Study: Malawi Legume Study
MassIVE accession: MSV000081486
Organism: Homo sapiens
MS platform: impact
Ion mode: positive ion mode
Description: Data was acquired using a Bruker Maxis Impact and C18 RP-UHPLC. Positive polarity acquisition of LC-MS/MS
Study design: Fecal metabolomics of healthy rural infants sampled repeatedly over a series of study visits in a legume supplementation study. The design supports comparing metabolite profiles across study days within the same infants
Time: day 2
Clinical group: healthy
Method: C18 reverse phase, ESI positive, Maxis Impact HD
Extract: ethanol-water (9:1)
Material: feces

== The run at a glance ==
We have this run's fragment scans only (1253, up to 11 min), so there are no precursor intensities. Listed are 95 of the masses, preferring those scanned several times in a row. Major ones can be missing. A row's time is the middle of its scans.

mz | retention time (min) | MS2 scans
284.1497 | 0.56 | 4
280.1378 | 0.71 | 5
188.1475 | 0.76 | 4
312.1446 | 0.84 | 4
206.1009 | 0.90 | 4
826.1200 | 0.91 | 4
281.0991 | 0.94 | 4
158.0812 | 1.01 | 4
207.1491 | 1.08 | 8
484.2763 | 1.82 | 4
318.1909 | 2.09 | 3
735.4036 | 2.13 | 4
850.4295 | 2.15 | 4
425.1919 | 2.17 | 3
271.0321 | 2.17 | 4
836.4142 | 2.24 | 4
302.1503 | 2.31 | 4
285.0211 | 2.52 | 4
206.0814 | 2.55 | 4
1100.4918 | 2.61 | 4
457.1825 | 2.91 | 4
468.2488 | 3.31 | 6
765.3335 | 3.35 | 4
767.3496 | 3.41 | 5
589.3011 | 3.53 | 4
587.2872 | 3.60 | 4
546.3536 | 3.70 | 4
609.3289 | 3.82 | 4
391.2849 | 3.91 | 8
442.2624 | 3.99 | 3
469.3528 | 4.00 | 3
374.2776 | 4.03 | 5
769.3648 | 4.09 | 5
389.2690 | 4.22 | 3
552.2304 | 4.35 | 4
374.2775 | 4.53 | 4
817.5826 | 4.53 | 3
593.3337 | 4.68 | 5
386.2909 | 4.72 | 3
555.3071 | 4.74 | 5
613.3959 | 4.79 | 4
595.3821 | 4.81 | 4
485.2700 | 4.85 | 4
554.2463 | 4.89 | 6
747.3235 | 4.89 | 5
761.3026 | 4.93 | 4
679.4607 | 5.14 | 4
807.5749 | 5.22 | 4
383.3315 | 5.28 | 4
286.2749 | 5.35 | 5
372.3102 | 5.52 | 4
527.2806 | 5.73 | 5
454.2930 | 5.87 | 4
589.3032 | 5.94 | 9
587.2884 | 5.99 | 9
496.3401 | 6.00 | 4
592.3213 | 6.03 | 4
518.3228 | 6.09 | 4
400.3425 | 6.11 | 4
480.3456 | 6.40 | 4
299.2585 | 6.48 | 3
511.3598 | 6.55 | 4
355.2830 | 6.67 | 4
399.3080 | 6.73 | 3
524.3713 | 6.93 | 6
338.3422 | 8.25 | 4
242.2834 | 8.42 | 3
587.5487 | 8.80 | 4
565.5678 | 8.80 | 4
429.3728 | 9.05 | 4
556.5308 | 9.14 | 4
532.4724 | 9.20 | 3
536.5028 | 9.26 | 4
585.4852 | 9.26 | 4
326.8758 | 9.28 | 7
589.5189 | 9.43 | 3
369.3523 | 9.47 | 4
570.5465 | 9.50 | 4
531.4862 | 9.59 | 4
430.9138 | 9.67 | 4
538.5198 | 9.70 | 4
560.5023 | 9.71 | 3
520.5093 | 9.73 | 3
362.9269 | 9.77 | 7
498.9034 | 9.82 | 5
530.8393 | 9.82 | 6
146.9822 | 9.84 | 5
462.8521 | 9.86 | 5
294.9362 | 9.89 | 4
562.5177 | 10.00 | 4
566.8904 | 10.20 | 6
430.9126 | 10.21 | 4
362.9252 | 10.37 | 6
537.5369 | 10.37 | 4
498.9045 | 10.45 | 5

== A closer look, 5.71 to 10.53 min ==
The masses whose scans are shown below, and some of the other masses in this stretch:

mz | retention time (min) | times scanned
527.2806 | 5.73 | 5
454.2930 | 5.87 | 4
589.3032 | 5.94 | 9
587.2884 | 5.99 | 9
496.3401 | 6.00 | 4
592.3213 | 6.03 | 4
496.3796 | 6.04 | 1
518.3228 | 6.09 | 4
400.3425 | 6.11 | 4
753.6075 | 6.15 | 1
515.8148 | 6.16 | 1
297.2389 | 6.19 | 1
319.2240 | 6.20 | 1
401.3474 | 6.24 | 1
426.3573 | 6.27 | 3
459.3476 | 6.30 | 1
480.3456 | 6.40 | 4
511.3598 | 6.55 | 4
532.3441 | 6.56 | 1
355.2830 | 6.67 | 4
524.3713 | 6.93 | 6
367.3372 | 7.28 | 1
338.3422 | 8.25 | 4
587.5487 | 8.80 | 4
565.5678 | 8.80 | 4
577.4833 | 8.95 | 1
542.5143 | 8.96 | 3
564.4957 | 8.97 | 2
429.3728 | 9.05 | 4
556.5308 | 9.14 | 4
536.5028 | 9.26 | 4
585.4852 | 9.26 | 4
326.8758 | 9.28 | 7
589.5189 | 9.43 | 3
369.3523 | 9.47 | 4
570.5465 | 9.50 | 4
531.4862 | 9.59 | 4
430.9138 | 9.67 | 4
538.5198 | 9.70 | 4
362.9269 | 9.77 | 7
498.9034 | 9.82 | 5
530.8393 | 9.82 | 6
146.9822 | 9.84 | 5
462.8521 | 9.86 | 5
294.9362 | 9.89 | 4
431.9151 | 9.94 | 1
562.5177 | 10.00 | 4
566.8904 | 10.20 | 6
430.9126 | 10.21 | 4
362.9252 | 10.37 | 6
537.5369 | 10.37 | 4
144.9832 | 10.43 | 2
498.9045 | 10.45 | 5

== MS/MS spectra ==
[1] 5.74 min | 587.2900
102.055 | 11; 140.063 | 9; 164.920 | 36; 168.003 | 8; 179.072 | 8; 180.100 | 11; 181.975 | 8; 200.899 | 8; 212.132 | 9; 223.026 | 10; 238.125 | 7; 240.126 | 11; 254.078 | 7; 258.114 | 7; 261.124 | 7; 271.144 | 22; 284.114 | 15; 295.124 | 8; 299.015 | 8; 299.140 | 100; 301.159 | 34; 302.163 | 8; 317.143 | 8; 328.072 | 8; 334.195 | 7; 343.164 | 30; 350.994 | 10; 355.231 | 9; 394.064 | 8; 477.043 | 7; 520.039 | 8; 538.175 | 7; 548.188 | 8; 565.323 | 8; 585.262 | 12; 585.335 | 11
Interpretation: Likely formula C33H38N4O6 ([M+H]+, ion C33H39N4O6+). This scan alone may not settle the call. Confidence 0.75.
Fragment ions:
102.055 = C4H8NO2+
254.078 = C10H12N3O5+
258.114 = C15H16NO3+
261.124 = C14H17N2O3+
271.144 = C16H19N2O2+
284.114 = C13H18NO6+
295.124 = C21H15N2+
299.140 = C17H19N2O3+
301.159 = C22H21O+
328.072 = C19H10N3O3+
355.231 = C17H31N4O4+

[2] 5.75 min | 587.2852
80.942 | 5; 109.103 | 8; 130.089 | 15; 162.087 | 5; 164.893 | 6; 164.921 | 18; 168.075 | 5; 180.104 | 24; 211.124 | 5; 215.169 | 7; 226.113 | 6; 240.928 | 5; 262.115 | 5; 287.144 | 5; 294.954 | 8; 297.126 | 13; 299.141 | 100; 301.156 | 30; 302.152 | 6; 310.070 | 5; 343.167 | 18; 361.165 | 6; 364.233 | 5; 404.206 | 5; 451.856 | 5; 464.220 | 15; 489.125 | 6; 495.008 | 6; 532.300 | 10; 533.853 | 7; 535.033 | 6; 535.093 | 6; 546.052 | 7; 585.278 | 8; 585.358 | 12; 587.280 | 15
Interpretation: Ion formula probably C33H39N4O6+. Confidence 0.57. Likely class: Tetrapyrroles and derivatives.
Fragment ions:
162.087 = C5H12N3O3+
211.124 = C14H15N2+
287.144 = C21H19O+
301.156 = C17H21N2O3+
310.070 = C17H12NO5+
404.206 = C22H30NO6+
587.280 = C33H39N4O6+ precursor
Candidates for C33H38N4O6 [M+H]+, with the chance of each:
0.14 CC=C1C(=Cc2[nH]c(C=c3[nH]c(=CC4=NC(=O)C(CC)=C4C)c(C)c3CCC(=O)O)c(CCC(=O)O)c2C)N=C(O)C1C
0.04 C=Cc1c(CC2=NC(=O)C(CCC(=O)O)=C2C)[nH]c(Cc2[nH]c(CC3=NC(=O)C(CCC(=O)O)=C3C)c(C)c2CC)c1C
0.03 CCC1=C(C)C(Cc2[nH]c(Cc3[nH]c(CC4=NC(=O)C(C)=C4CC)c(C)c3C=CC(=O)O)c(CCC(=O)O)c2C)=NC1=O
0.79 not listed

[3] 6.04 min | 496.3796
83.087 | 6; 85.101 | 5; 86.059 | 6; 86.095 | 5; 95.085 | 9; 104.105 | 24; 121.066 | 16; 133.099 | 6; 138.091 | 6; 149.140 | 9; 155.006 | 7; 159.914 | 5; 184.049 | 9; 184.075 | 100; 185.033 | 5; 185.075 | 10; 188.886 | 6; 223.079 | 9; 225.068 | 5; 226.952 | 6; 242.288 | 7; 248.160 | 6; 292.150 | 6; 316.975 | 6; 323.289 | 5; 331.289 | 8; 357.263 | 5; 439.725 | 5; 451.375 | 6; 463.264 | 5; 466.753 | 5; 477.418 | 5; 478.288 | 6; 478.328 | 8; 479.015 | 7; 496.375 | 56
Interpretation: Ion formula probably C25H55NO6P+.

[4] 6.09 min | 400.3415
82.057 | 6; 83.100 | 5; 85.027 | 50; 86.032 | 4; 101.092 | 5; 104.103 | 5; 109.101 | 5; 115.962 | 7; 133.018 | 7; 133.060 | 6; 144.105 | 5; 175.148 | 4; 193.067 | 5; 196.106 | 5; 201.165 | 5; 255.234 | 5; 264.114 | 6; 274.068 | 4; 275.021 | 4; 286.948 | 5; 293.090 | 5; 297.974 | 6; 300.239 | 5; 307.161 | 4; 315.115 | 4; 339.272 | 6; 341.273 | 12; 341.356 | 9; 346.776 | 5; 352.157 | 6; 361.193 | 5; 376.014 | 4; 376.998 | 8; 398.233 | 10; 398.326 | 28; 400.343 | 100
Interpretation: Ion formula C23H46NO4+; adduct and structure open.

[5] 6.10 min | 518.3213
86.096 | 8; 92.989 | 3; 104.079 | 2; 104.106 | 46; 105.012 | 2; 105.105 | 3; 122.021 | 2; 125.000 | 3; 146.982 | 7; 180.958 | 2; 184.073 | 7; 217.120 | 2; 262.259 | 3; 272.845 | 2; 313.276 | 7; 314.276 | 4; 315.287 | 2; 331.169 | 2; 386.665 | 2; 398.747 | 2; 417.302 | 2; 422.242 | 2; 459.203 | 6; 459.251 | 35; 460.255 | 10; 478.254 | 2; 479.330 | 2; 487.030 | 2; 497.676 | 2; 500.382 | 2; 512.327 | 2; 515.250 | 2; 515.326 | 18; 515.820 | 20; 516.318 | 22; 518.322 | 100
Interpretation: Tentatively the lipid LPC 16:0 (C24H50NO7P, [M+Na]+). Confidence 0.63.
Fragment ions:
86.096 = C5H12N+
104.106 = C5H14NO+
146.982 = C2H5NaO4P+
313.276 = C19H37O3+
459.251 = C21H41NaO7P+

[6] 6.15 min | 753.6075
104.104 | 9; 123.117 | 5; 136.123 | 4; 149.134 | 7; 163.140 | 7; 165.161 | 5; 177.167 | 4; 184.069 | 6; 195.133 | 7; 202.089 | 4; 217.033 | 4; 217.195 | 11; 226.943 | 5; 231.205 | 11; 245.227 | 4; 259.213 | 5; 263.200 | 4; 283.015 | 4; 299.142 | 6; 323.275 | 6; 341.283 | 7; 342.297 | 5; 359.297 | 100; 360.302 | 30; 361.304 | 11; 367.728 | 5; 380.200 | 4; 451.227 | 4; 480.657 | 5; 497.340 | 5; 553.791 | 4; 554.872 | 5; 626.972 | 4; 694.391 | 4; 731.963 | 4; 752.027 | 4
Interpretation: Ion formula probably C48H81O6+. Confidence 0.82.
Fragment ions:
123.117 = C9H15+
149.134 = C11H17+
217.195 = C16H25+
263.200 = C17H27O2+
299.142 = C22H19O+
323.275 = C24H35+
341.283 = C24H37O+
359.297 = C24H39O2+

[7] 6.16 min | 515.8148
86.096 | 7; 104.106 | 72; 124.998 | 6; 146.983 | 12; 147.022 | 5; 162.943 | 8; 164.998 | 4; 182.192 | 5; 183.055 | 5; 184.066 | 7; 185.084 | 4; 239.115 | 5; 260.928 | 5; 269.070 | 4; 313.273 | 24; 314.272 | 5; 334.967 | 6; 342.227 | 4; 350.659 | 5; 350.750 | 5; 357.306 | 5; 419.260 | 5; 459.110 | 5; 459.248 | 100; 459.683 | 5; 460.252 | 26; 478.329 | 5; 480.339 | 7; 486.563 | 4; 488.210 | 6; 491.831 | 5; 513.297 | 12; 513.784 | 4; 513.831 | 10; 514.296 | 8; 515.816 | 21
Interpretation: Fragments with one fitting formula: 104.106 C5H14NO+, 86.096 C5H12N+. No confident formula. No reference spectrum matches.

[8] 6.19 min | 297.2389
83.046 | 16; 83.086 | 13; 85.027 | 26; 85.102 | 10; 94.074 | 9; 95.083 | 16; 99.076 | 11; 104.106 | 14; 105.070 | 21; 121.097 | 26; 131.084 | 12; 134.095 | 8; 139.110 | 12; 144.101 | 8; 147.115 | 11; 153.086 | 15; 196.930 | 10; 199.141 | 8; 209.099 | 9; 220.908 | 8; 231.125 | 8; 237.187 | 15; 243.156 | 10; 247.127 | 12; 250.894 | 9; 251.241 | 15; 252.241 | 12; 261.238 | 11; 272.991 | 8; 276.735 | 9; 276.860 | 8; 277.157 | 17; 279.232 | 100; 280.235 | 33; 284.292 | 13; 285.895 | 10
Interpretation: Fragments with one fitting formula: 85.102 C6H13+, 83.086 C6H11+. No confident formula. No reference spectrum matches.

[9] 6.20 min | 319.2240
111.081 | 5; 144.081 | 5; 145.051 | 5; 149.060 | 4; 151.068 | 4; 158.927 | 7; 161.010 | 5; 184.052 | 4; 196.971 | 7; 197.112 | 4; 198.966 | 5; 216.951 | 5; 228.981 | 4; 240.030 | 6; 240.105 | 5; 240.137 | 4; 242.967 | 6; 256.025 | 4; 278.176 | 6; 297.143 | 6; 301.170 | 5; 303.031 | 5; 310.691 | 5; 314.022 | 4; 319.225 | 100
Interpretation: Ion formula C18H32NaO3+; adduct and structure open. This ion alone may not settle the call.

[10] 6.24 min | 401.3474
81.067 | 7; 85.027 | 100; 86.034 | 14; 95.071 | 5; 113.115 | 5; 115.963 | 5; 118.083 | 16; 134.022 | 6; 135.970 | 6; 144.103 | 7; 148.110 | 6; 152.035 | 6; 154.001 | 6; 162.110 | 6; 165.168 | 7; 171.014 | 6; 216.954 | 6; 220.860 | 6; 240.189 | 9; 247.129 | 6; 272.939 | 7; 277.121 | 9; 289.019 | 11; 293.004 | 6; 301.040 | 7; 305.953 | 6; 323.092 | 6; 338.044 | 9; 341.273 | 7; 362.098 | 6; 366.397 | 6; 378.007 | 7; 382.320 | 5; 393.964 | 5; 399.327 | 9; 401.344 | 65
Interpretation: Ion formula probably C23H46NO4+. What was isolated is the M+1 isotope of that ion. Confidence 0.51.

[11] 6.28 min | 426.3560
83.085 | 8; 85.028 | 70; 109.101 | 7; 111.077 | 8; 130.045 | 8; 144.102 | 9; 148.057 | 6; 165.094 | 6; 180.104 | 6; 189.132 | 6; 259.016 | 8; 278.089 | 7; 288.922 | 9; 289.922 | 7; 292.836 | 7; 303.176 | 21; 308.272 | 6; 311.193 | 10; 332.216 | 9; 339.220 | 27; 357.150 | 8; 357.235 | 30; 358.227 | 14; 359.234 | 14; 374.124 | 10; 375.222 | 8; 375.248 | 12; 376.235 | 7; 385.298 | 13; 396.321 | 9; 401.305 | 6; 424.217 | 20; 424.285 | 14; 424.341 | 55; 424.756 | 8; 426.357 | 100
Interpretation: Ion formula C25H48NO4+; adduct and structure open. This scan alone may not settle the call.

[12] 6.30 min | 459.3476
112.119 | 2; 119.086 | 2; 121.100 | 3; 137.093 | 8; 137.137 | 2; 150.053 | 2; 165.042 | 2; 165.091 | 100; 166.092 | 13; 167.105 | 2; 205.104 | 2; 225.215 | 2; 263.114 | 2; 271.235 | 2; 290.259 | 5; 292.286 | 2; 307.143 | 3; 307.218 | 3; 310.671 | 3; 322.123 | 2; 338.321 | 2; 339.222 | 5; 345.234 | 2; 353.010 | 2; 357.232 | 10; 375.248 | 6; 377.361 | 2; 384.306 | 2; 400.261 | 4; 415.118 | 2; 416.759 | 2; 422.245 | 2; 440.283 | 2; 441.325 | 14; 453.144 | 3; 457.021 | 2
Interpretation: Ion formula probably C29H47O4+. This scan alone may not settle the call. Confidence 0.83.
Fragment ions:
165.091 = C10H13O2+

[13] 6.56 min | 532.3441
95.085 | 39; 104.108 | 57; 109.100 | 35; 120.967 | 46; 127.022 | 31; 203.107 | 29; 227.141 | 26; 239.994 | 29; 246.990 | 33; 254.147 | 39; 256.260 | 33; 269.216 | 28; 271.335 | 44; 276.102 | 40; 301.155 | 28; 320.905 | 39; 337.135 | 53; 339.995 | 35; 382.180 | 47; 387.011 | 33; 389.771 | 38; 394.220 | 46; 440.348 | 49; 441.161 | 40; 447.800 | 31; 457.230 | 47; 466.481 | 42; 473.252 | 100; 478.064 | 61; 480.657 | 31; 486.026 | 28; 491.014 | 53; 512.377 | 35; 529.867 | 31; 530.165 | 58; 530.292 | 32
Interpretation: Fragments with one fitting formula: 104.108 C5H14NO+, 95.085 C7H11+. No confident formula. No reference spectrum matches.

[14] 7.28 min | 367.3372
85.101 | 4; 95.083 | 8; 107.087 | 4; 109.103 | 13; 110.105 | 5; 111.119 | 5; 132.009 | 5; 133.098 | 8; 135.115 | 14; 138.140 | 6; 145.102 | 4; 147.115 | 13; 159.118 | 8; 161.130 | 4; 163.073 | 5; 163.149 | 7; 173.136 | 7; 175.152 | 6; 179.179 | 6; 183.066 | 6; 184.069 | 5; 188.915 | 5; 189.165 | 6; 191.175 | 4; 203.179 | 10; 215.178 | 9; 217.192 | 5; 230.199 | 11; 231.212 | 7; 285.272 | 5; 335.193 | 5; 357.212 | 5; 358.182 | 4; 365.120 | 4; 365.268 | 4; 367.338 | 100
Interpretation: Ion formula probably C27H43+. This scan alone may not settle the call.

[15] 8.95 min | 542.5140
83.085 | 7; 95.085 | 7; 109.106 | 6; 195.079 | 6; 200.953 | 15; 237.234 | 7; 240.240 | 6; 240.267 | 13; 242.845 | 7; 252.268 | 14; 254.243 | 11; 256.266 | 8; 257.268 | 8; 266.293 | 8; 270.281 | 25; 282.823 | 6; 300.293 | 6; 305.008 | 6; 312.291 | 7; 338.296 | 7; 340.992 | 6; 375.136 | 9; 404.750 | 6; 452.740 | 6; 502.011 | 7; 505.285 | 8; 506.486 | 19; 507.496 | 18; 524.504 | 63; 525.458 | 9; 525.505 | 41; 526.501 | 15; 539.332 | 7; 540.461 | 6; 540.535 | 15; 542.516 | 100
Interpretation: Likely the lipid Cer 33:0;O3 (C33H67NO4, [M+H]+).

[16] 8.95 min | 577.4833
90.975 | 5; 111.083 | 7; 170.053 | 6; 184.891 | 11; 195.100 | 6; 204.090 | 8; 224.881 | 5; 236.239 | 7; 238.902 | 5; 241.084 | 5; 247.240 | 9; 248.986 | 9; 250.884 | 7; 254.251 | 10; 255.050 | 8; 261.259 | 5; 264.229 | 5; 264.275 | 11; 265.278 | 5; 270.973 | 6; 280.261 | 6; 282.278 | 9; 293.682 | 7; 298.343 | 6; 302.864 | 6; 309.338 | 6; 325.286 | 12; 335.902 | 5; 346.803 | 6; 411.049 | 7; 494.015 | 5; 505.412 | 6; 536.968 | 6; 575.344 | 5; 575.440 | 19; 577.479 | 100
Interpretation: Ion formula probably C34H66NaO5+. This scan alone may not settle the call.

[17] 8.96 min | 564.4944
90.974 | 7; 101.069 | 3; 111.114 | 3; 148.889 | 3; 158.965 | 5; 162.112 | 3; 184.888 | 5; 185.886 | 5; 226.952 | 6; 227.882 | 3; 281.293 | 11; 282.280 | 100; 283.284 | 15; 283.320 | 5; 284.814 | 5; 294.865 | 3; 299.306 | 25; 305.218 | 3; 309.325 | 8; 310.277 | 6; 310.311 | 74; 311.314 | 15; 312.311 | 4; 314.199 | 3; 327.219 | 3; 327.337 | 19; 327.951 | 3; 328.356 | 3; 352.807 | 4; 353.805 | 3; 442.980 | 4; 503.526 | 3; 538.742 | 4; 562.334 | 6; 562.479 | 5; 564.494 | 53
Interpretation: Elutes with scan 15, and together they fit one molecule, C33H67NO4, as [M+H]+ there and [M+Na]+ here. Tentatively the lipid Cer 33:0;O3 (C33H67NO4, [M+Na]+). This ion alone may not settle the call. Confidence 0.68.
Fragment ions:
282.280 = C18H36NO+
310.311 = C20H40NO+
564.494 = C33H67NNaO4+ precursor

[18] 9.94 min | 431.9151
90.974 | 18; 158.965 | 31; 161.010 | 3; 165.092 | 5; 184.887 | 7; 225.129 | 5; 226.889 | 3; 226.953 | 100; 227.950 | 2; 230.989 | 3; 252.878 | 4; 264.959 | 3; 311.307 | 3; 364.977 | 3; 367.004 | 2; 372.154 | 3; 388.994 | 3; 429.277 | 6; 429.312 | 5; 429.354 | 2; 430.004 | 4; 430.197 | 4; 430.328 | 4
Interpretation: Reads as inorganic or metal-containing ion. Confidence 0.80.

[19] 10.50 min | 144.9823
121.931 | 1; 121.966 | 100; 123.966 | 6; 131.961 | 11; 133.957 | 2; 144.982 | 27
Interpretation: Reads as inorganic or metal-containing ion. Confidence 0.80.

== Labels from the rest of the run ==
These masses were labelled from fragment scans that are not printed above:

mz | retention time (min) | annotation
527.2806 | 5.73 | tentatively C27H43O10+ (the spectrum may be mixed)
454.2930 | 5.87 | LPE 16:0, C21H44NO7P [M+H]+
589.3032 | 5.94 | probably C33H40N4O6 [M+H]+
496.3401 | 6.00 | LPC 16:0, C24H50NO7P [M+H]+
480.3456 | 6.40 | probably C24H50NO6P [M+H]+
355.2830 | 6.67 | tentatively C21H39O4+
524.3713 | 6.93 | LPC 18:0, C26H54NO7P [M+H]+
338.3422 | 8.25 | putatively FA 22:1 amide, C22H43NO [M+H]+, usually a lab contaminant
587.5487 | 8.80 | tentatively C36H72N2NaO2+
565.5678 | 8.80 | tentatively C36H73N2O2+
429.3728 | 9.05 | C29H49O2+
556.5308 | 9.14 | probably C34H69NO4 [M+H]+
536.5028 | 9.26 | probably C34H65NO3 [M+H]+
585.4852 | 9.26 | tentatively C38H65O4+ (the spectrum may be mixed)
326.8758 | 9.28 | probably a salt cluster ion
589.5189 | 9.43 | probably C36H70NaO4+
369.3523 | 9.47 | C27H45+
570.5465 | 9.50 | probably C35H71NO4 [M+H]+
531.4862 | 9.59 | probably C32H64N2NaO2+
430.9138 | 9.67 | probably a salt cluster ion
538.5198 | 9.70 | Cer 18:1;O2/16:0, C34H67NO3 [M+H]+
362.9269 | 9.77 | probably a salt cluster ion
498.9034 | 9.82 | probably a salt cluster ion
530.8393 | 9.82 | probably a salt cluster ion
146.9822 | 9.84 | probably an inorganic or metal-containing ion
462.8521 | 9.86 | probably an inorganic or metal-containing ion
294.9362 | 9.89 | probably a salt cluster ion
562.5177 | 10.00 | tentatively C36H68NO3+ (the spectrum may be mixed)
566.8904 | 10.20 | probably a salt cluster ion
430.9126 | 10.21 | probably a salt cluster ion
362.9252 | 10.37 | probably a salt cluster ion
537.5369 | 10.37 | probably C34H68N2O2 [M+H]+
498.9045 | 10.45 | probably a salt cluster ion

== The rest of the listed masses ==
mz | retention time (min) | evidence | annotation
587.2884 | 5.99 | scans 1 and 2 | probably C33H38N4O6 [M+H]+
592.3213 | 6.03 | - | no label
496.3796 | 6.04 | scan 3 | tentatively C25H55NO6P+
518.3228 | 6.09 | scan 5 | tentatively LPC 16:0, C24H50NO7P [M+Na]+
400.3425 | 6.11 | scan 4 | probably C23H46NO4+
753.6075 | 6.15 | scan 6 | tentatively C48H81O6+
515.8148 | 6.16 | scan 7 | no label
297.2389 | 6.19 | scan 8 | no label
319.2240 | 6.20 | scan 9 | probably C18H32NaO3+
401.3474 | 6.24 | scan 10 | perhaps an isotope peak of C23H46NO4+
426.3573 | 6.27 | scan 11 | probably C25H48NO4+
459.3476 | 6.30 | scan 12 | tentatively C29H47O4+
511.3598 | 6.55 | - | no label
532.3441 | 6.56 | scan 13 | no label
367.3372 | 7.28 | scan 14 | tentatively C27H43+
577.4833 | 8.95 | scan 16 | tentatively C34H66NaO5+
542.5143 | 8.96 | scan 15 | likely Cer 33:0;O3, C33H67NO4 [M+H]+
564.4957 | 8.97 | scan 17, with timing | probably [M+Na]+ of the molecule that gives 542.5143 (likely Cer 33:0;O3)
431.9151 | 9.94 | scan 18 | probably an inorganic or metal-containing ion
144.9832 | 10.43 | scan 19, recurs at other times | probably an inorganic or metal-containing ion (perhaps background, or a peak's tail)

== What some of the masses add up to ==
- At 8.96 min, 2 masses probably come from one molecule, likely Cer 33:0;O3 (C33H67NO4): 542.5143 [M+H]+ and 564.4957 [M+Na]+.